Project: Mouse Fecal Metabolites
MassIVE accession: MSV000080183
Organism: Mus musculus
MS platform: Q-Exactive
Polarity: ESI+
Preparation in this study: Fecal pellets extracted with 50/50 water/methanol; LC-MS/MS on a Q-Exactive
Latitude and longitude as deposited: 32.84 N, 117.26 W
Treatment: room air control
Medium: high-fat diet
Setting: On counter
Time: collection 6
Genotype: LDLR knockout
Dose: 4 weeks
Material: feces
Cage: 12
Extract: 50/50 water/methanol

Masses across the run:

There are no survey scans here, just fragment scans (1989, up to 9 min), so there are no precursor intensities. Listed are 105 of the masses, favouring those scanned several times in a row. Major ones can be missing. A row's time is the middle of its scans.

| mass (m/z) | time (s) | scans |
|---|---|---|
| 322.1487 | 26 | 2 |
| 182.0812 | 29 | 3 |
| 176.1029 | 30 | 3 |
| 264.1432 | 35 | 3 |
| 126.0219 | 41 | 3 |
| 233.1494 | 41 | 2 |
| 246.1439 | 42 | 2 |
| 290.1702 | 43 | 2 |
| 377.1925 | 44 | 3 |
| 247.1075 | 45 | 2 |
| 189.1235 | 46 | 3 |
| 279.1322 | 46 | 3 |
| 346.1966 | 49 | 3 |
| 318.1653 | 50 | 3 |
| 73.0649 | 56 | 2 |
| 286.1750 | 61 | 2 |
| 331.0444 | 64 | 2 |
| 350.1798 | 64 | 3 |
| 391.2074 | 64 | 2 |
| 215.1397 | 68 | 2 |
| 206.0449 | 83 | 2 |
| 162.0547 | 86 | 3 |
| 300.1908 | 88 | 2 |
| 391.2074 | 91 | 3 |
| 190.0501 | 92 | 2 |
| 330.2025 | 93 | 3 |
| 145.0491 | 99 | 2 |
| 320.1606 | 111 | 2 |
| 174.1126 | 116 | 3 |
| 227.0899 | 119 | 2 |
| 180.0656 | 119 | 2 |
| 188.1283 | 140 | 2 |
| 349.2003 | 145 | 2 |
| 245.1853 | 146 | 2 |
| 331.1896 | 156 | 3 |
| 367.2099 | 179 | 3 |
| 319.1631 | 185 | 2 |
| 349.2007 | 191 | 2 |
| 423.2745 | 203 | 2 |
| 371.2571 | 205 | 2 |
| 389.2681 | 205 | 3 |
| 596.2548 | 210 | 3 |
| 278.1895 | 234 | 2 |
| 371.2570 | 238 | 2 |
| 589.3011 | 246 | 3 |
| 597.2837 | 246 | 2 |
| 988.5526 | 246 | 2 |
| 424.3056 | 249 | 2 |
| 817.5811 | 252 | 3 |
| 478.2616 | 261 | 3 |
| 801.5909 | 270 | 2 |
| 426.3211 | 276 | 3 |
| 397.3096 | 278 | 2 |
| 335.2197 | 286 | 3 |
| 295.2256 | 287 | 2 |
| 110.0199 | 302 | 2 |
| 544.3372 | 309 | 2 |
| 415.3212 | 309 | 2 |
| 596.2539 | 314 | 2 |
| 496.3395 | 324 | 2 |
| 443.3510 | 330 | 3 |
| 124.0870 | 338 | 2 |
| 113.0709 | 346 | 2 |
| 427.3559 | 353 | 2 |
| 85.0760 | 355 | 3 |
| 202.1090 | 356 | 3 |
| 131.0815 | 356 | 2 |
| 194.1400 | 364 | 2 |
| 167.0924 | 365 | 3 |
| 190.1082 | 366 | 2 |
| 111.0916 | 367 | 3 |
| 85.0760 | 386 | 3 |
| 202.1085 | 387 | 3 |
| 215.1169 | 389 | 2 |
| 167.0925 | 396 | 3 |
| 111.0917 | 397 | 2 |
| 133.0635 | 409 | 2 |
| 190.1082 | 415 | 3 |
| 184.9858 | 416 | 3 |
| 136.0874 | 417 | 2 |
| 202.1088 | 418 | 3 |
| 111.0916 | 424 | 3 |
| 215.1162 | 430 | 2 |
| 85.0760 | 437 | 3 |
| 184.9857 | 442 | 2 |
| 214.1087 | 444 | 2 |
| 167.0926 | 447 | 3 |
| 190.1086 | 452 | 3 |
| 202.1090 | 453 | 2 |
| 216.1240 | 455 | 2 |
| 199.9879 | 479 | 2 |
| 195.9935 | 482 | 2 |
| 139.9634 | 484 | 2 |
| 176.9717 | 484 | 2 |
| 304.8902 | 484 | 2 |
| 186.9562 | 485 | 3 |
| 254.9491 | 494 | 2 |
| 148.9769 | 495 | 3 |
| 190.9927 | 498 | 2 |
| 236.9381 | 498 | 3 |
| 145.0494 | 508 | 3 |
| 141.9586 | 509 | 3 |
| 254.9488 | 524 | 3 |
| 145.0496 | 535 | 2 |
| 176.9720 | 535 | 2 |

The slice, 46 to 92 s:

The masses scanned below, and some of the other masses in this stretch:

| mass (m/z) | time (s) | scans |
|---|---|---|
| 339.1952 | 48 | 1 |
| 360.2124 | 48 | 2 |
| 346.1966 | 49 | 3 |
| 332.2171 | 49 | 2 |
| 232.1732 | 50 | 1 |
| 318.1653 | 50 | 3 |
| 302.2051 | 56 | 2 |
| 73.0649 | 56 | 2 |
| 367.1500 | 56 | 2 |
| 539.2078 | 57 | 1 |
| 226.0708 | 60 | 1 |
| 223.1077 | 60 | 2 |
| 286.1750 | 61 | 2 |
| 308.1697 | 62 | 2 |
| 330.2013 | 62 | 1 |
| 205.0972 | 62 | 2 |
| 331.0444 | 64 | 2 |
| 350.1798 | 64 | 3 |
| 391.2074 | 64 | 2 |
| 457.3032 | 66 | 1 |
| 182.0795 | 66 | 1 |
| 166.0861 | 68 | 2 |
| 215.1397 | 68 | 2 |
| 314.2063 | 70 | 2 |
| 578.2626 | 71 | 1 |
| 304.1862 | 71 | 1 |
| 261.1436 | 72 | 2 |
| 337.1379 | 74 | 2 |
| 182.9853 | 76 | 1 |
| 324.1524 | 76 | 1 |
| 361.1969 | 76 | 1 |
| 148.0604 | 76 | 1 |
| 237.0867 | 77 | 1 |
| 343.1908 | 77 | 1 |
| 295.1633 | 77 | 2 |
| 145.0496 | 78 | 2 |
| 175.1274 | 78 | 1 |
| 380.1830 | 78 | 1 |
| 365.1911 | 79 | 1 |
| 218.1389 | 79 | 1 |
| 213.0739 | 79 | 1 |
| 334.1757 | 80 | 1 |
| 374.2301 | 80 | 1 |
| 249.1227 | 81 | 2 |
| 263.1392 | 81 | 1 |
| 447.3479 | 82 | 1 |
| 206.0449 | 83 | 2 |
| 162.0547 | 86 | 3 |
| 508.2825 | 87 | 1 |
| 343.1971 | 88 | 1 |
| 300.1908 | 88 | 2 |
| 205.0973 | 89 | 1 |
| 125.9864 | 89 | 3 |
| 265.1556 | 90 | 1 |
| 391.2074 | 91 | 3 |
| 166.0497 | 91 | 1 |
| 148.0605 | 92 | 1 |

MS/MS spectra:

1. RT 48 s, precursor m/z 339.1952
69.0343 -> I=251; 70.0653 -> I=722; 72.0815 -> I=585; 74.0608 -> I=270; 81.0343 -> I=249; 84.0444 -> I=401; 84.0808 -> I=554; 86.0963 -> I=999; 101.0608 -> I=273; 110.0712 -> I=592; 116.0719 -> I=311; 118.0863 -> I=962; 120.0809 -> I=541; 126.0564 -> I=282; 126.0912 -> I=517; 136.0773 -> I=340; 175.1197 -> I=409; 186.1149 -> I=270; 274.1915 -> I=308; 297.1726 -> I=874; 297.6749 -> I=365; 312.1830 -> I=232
Precursor loses HCN to 312.1830. Small ions: 120.0809 C8H10N+, 118.0863 C5H12NO2+, 116.0719 C5H10NO2+, 101.0608 C5H9O2+, 86.0963 C5H12N+, 84.0808 C5H10N+, 84.0444 C4H6NO+, 81.0343 C5H5O+, 74.0608 C3H8NO+, 72.0815 C4H10N+, 70.0653 C4H8N+, 69.0343 C4H5O+. Possible markers: 120.0809 (phenylalanine immonium), 86.0963 (leucine or isoleucine immonium), 84.0808 (lysine or pipecolate immonium).

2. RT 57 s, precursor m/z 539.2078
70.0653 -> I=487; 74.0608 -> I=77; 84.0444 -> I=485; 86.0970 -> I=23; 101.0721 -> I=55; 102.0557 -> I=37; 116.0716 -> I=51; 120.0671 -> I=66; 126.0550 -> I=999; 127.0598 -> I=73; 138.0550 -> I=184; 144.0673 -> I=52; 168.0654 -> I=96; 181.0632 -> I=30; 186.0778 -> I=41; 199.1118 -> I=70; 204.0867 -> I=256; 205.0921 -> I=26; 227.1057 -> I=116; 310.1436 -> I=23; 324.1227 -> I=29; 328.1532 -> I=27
Best ion formula, uncertain: C21H35N2O14+. Estimated probability 0.80. Likely class: Organooxygen compounds.
Peak formulas, by exact mass:
70.0653 C4H8N+
74.0608 C3H8NO+
84.0444 C4H6NO+
101.0721 C4H9N2O+
116.0716 C5H10NO2+
126.0550 C6H8NO2+
138.0550 C7H8NO2+
168.0654 C8H10NO3+
199.1118 C14H15O+
204.0867 C8H14NO5+
227.1057 C15H15O2+

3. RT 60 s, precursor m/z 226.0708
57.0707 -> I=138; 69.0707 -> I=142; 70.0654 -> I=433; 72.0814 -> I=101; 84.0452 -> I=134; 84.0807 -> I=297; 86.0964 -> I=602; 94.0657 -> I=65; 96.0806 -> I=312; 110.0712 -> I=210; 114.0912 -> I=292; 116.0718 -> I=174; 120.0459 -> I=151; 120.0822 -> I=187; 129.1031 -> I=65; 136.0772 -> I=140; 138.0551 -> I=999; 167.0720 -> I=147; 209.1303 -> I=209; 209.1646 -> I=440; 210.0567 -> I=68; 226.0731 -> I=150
Likely formula C10H11NO5 ([M+H]+, ion C10H12NO5+).

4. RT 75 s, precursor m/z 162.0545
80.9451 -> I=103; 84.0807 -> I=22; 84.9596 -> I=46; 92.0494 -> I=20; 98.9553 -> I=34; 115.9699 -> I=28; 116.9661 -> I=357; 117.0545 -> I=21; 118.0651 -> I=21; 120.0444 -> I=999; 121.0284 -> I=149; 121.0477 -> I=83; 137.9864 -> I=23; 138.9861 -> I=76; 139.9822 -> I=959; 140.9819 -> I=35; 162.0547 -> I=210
Composition C9H8NO2+; not identified further. May be an in-source fragment. Much of the strong signal is not assigned to this ion.

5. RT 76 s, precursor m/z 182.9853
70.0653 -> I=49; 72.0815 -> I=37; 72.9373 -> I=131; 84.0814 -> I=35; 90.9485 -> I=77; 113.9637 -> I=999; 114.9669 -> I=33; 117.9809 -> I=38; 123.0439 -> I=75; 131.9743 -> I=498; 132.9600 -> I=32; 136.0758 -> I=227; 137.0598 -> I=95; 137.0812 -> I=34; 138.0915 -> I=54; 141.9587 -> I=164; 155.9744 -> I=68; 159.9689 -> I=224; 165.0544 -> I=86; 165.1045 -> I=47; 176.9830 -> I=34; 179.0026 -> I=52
Reads as iron adduct ion (FeC5H7N2O2+). Estimated probability 0.95.

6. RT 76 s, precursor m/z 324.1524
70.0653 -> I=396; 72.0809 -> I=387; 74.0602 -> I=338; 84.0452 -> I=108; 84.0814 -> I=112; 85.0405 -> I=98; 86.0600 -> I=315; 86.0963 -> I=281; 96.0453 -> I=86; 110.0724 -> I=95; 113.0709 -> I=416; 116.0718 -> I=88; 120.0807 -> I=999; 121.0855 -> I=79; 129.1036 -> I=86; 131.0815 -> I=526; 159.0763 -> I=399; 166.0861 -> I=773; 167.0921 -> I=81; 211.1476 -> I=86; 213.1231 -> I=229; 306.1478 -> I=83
Tentatively Gly-Thr-Phe, CC(O)C(NC(=O)CN)C(=O)NC(Cc1ccccc1)C(=O)O or a related isomer (C15H21N3O5, [M+H]+). Estimated probability 0.63.
Peak formulas, by exact mass:
70.0653 C4H8N+
72.0809 C4H10N+
74.0602 C3H8NO+
84.0452 C4H6NO+
84.0814 C5H10N+
85.0405 C3H5N2O+
86.0600 C4H8NO+
86.0963 C5H12N+
96.0453 C5H6NO+
113.0709 C5H9N2O+
116.0718 C5H10NO2+
120.0807 C8H10N+
131.0815 C5H11N2O2+
159.0763 C6H11N2O3+
166.0861 C9H12NO2+
213.1231 C10H17N2O3+

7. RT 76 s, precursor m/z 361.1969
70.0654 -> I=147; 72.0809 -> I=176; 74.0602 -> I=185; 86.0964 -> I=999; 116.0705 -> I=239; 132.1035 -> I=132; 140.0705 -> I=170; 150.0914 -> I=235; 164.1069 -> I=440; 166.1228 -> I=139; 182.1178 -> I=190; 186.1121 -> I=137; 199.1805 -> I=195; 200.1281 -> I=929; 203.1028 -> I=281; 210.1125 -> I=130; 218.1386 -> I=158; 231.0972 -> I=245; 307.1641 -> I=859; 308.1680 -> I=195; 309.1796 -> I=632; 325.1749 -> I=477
Likely formula C16H28N2O7 ([M+H]+, ion C16H29N2O7+). Estimated probability 0.82.
Peak formulas, by exact mass:
70.0654 C4H8N+
72.0809 C4H10N+
74.0602 C3H8NO+
86.0964 C5H12N+
116.0705 C5H10NO2+
140.0705 C7H10NO2+
150.0914 C9H12NO+
164.1069 C10H14NO+
166.1228 C10H16NO+
182.1178 C10H16NO2+
186.1121 C9H16NO3+
199.1805 C11H23N2O+
200.1281 C10H18NO3+
203.1028 C8H15N2O4+
210.1125 C11H16NO3+
218.1386 C10H20NO4+
231.0972 C9H15N2O5+
307.1641 C16H23N2O4+ (loss of 3 H2O)
325.1749 C16H25N2O5+ (loss of 2 H2O)

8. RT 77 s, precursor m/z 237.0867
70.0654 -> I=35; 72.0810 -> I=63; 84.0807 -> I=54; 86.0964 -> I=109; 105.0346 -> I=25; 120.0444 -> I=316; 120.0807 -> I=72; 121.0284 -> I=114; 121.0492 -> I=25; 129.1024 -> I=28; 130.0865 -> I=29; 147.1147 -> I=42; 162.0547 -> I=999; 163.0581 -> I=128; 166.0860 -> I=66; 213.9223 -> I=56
Likely 2-[(4-acetamidobenzoyl)amino]acetic acid, CC(=O)Nc1ccc(C(=O)NCC(=O)O)cc1 (C11H12N2O4, [M+H]+). Estimated probability 0.73. Likely class: Benzene and substituted derivatives.
Peak formulas, by exact mass:
84.0807 C5H10N+
120.0444 C7H6NO+
120.0807 C8H10N+
121.0284 C7H5O2+
162.0547 C9H8NO2+ (*C(=O)c1ccc(NC(C)=O)cc1)
166.0860 C9H12NO2+ (loss of C2HNO2)
Ranked candidates for C11H12N2O4 [M+H]+:
2-[(4-acetamidobenzoyl)amino]acetic acid, CC(=O)Nc1ccc(C(=O)NCC(=O)O)cc1, p=73%
something else, p=27%

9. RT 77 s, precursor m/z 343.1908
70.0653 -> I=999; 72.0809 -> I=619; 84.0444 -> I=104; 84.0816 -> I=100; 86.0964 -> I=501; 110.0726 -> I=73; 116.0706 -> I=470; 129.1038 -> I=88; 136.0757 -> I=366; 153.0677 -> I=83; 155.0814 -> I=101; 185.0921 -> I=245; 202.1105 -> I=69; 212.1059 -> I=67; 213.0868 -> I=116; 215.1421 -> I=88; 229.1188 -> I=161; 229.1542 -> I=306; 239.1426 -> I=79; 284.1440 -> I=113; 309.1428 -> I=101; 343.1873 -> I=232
Small ions: 116.0706 C5H10NO2+, 86.0964 C5H12N+, 84.0816 C5H10N+, 84.0444 C4H6NO+, 72.0809 C4H10N+, 70.0653 C4H8N+. Possible markers: 86.0964 (leucine or isoleucine immonium), 70.0653 (proline immonium).

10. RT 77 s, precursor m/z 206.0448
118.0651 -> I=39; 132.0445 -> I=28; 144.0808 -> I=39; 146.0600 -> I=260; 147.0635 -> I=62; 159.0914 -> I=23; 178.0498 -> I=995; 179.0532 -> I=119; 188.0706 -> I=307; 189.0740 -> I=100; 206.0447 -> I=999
Likely xanthurenic acid, O=C(O)c1cc(O)c2cccc(O)c2n1 (C10H7NO4, [M+H]+). Estimated probability 0.75. Likely class: Quinolines and derivatives.
Peak formulas, by exact mass:
178.0498 C9H8NO3+ (loss of CO)
206.0447 precursor
Ranked candidates for C10H7NO4 [M+H]+:
xanthurenic acid, O=C(O)c1cc(O)c2cccc(O)c2n1, p=75%
something else, p=25%

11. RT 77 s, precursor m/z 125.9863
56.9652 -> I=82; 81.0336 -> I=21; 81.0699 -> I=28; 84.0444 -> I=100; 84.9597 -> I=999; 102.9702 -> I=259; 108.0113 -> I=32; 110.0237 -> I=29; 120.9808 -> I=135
Reads as calcium adduct ion (CaC3H4NO2+). Estimated probability 0.65.

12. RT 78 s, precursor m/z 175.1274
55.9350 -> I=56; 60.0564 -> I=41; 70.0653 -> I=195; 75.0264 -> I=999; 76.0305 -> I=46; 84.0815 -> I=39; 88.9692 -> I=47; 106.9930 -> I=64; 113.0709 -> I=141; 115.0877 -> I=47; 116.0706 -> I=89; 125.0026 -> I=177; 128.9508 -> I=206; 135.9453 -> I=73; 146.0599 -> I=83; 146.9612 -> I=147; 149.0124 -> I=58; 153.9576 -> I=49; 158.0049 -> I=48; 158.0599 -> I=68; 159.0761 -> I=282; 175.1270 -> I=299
Best ion formula, uncertain: C8H19N2S+. Estimated probability 0.72.
Peak formulas, by exact mass:
70.0653 C4H8N+
75.0264 C3H7S+
175.1270 precursor

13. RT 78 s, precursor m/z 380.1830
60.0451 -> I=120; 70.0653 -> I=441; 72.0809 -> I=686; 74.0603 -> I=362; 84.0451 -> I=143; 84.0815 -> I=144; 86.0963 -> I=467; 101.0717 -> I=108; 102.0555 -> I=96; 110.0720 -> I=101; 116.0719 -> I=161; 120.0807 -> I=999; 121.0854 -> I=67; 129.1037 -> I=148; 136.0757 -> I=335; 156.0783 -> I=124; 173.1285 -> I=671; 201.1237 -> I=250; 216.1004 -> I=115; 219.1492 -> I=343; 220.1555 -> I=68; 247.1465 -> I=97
[M+H]+ of C18H25N3O6; probably Val-Phe-Asp, CC(C)C(N)C(=O)NC(Cc1ccccc1)C(=O)NC(CC(=O)O)C(=O)O or a near isomer. Estimated probability 0.70.
Peak formulas, by exact mass:
60.0451 C2H6NO+
70.0653 C4H8N+
72.0809 C4H10N+
74.0603 C3H8NO+
84.0451 C4H6NO+
84.0815 C5H10N+
86.0963 C5H12N+
101.0717 C4H9N2O+
102.0555 C4H8NO2+
110.0720 C5H8N3+
120.0807 C8H10N+
136.0757 C8H10NO+
173.1285 C8H17N2O2+
201.1237 C9H17N2O3+
216.1004 C13H14NO2+
219.1492 C13H19N2O+

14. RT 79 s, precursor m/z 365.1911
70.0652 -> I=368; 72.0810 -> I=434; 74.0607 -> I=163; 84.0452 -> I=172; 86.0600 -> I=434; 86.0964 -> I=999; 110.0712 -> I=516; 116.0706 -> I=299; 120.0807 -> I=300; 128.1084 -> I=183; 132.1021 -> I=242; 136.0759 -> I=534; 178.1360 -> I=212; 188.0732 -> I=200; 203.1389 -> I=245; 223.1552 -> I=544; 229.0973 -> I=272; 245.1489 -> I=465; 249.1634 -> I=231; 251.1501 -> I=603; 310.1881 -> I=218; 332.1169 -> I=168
Likely formula C15H28N2O8 ([M+H]+, ion C15H29N2O8+). Estimated probability 0.89. Likely class: Carboxylic acids and derivatives. This scan alone may not settle the call.
Peak formulas, by exact mass:
70.0652 C4H8N+
72.0810 C4H10N+
74.0607 C3H8NO+
84.0452 C4H6NO+
86.0600 C4H8NO+
86.0964 C5H12N+
116.0706 C5H10NO2+
120.0807 C8H10N+
132.1021 C6H14NO2+
136.0759 C8H10NO+
203.1389 C9H19N2O3+
223.1552 C10H23O5+
245.1489 C11H21N2O4+
251.1501 C11H23O6+
310.1881 C13H28NO7+ (loss of C2HNO)

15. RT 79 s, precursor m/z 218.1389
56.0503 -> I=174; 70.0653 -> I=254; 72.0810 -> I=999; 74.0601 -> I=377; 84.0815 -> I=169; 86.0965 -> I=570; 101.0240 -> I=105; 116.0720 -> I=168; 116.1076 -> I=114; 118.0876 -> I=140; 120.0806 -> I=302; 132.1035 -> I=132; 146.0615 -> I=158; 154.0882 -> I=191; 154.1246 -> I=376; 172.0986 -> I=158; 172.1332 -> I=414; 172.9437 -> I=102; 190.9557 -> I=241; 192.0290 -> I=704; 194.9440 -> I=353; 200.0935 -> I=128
Composition C10H20NO4+; not identified further. This scan alone may not settle the call. Estimated probability 0.98.
Peak formulas, by exact mass:
56.0503 C3H6N+
70.0653 C4H8N+
72.0810 C4H10N+
74.0601 C3H8NO+
84.0815 C5H10N+
86.0965 C5H12N+
101.0240 C4H5O3+
116.1076 C6H14NO+
120.0806 C8H10N+
172.1332 C9H18NO2+ (loss of CH2O2)

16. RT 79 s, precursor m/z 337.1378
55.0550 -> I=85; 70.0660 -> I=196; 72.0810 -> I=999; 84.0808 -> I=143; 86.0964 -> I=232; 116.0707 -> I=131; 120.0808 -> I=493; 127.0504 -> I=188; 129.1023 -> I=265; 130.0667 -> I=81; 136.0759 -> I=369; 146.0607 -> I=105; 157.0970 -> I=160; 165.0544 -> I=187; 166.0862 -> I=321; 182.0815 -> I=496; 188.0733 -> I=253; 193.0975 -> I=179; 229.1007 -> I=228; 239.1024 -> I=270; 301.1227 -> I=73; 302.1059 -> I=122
Likely formula C16H20N2O6 ([M+H]+, ion C16H21N2O6+). Estimated probability 0.87. Likely class: Carboxylic acids and derivatives. This scan alone may not settle the call.
Peak formulas, by exact mass:
55.0550 C4H7+
70.0660 C4H8N+
72.0810 C4H10N+
84.0808 C5H10N+
86.0964 C5H12N+
116.0707 C5H10NO2+
120.0808 C8H10N+
127.0504 C5H7N2O2+
129.1023 C6H13N2O+
136.0759 C8H10NO+
146.0607 C9H8NO+
157.0970 C7H13N2O2+
165.0544 C9H9O3+
166.0862 C9H12NO2+
182.0815 C9H12NO3+
193.0975 C10H13N2O2+
239.1024 C11H15N2O4+ (loss of C5H6O2)

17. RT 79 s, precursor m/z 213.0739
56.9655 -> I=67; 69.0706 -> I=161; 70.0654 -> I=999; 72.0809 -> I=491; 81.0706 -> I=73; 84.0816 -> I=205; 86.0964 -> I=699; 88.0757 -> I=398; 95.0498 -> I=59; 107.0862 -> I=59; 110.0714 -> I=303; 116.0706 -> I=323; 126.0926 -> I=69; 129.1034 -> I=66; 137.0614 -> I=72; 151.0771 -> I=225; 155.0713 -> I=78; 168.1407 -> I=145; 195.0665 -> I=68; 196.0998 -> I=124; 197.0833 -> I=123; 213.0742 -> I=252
Small ions: 81.0706 C6H9+, 70.0654 C4H8N+, 69.0706 C5H9+. Possible markers: 70.0654 (proline immonium).

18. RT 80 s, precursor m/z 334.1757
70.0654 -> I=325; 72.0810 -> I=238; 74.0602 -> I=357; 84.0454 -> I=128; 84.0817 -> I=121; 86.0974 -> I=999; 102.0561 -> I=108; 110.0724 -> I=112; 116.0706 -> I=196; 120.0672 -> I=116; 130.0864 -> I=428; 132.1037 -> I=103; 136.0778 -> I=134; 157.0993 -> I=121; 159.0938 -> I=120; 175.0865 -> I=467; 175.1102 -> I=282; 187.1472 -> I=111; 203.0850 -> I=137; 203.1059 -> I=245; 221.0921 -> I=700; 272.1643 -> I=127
Likely formula C17H23N3O4 ([M+H]+, ion C17H24N3O4+). This scan alone may not settle the call. Estimated probability 0.72.
Peak formulas, by exact mass:
70.0654 C4H8N+
72.0810 C4H10N+
74.0602 C3H8NO+
84.0454 C4H6NO+
84.0817 C5H10N+
86.0974 C5H12N+
102.0561 C4H8NO2+
116.0706 C5H10NO2+
130.0864 C6H12NO2+
175.0865 C10H11N2O+
187.1472 C14H19+
203.0850 C16H11+
203.1059 C13H15O2+
221.0921 C11H13N2O3+
Ranked candidates for C17H23N3O4 [M+H]+:
CC(C)CC(NC(=O)C(N)CC1C(=O)Nc2ccccc21)C(=O)O, p=10%
CC(C)CC(N)C(=O)NC(CC1C(=O)Nc2ccccc21)C(=O)O (in silico), p=5%
something else, p=85%

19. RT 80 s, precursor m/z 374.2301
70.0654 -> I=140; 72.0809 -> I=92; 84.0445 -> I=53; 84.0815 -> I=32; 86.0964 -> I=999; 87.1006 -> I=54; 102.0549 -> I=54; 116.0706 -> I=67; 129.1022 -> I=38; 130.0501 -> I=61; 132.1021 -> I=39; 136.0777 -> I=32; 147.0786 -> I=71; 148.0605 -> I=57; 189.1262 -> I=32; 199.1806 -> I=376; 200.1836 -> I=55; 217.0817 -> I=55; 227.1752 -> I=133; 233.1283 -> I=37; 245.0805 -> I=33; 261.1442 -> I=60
Tentatively Ile-Ile-Glu, CCC(C)C(N)C(=O)NC(C(=O)NC(CCC(=O)O)C(=O)O)C(C)CC or a related isomer (C17H31N3O6, [M+H]+). Estimated probability 0.51.
Peak formulas, by exact mass:
70.0654 C4H8N+
72.0809 C4H10N+
84.0445 C4H6NO+
86.0964 C5H12N+
102.0549 C4H8NO2+
116.0706 C5H10NO2+
130.0501 C5H8NO3+
148.0605 C5H10NO4+
199.1806 C11H23N2O+
217.0817 C8H13N2O5+
227.1752 C12H23N2O2+
261.1442 C11H21N2O5+
Ranked candidates for C17H31N3O6 [M+H]+:
Ile-Ile-Glu, CCC(C)C(N)C(=O)NC(C(=O)NC(CCC(=O)O)C(=O)O)C(C)CC, p=16%
Leu-Leu-Glu, CC(C)CC(N)C(=O)NC(CC(C)C)C(=O)NC(CCC(=O)O)C(=O)O, p=10%
Ile-Leu-Glu, CCC(C)C(N)C(=O)NC(CC(C)C)C(=O)NC(CCC(=O)O)C(=O)O, p=7%
Leu-Ile-Glu, CCC(C)C(NC(=O)C(N)CC(C)C)C(=O)NC(CCC(=O)O)C(=O)O, p=5%
something else, p=62%

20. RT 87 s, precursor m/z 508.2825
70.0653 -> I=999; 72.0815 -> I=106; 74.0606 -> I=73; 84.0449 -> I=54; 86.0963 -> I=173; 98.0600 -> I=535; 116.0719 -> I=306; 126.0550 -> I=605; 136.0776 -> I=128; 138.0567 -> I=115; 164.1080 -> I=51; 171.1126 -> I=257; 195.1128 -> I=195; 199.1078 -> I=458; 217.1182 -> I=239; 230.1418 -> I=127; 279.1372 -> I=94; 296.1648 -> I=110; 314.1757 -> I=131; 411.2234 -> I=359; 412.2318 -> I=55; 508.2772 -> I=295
Small ions: 164.1080 C10H14NO+, 86.0963 C5H12N+, 84.0449 C4H6NO+, 74.0606 C3H8NO+, 72.0815 C4H10N+, 70.0653 C4H8N+. Possible markers: 86.0963 (leucine or isoleucine immonium), 70.0653 (proline immonium).

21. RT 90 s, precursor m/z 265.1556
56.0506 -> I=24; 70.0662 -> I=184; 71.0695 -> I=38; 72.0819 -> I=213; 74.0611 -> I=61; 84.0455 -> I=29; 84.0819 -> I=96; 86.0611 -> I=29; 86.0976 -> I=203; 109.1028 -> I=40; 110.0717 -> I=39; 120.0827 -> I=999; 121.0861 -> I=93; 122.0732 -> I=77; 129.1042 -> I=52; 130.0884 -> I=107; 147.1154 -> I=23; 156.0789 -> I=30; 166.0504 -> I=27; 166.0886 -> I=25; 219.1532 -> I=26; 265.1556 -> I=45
[M+H]+ of C14H20N2O3; probably Phenylalanylvaline, CC(C)C(NC(=O)C(N)Cc1ccccc1)C(=O)O or a near isomer. Much of the strong signal is not assigned to this ion.

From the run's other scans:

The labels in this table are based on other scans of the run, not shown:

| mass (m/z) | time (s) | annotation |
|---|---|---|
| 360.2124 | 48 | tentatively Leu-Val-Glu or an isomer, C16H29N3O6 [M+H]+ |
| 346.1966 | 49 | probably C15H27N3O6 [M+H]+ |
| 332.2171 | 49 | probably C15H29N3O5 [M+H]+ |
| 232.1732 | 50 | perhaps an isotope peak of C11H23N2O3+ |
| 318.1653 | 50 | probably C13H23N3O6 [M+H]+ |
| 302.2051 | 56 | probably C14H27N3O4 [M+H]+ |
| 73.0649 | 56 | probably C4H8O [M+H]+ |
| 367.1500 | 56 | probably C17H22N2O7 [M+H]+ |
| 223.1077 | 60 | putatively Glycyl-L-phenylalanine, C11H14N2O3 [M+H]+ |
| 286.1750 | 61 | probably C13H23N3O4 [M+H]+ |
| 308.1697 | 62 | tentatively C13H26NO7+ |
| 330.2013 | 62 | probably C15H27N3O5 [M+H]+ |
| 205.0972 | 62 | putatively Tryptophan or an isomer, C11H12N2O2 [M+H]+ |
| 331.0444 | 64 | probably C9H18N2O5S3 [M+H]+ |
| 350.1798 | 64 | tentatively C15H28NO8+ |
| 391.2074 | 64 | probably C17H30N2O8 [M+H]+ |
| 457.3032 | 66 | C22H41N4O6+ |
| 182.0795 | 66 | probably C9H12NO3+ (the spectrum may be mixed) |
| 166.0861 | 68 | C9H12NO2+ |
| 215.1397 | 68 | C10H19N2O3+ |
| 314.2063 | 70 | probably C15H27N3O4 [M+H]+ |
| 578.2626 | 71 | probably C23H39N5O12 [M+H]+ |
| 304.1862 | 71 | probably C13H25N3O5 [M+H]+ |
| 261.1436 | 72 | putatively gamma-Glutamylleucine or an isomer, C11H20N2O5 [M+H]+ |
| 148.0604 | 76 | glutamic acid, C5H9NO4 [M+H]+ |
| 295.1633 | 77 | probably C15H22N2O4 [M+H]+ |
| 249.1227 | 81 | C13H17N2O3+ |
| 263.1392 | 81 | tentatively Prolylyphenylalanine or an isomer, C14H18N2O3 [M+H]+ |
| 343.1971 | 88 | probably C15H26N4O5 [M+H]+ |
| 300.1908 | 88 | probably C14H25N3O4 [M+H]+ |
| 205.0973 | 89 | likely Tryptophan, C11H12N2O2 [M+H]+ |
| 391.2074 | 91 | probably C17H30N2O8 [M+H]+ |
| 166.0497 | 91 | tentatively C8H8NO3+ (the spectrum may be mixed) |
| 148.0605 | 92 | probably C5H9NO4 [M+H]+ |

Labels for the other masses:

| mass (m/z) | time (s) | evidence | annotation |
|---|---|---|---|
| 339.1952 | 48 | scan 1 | unknown |
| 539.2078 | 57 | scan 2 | tentatively C21H35N2O14+ |
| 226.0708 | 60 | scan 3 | probably C10H11NO5 [M+H]+ |
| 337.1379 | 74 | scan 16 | probably C16H20N2O6 [M+H]+ |
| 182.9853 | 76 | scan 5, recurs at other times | probably an iron adduct ion (perhaps background, or a peak's tail) |
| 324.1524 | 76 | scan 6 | tentatively Gly-Thr-Phe or an isomer, C15H21N3O5 [M+H]+ |
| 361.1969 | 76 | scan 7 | probably C16H28N2O7 [M+H]+ |
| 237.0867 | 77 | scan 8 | likely 2-[(4-acetamidobenzoyl)amino]acetic acid, C11H12N2O4 [M+H]+ |
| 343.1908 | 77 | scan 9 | unknown |
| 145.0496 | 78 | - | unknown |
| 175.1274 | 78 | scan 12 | tentatively C8H19N2S+ |
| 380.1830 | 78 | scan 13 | likely Val-Phe-Asp or an isomer, C18H25N3O6 [M+H]+ |
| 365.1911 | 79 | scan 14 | probably C15H28N2O8 [M+H]+ |
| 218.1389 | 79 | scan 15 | probably C10H20NO4+ |
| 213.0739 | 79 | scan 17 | unknown |
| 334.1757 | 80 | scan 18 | probably C17H23N3O4 [M+H]+ |
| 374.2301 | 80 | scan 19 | tentatively Ile-Ile-Glu or an isomer, C17H31N3O6 [M+H]+ |
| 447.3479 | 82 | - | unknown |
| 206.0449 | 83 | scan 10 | likely xanthurenic acid, C10H7NO4 [M+H]+ |
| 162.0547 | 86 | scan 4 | probably C9H8NO2+ (the spectrum may be mixed) |
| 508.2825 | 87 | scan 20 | unknown |
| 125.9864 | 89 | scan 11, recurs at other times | probably a calcium adduct ion (perhaps background, or a peak's tail) |
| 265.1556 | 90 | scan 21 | likely Phenylalanylvaline or an isomer, C14H20N2O3 [M+H]+ (the spectrum may be mixed) |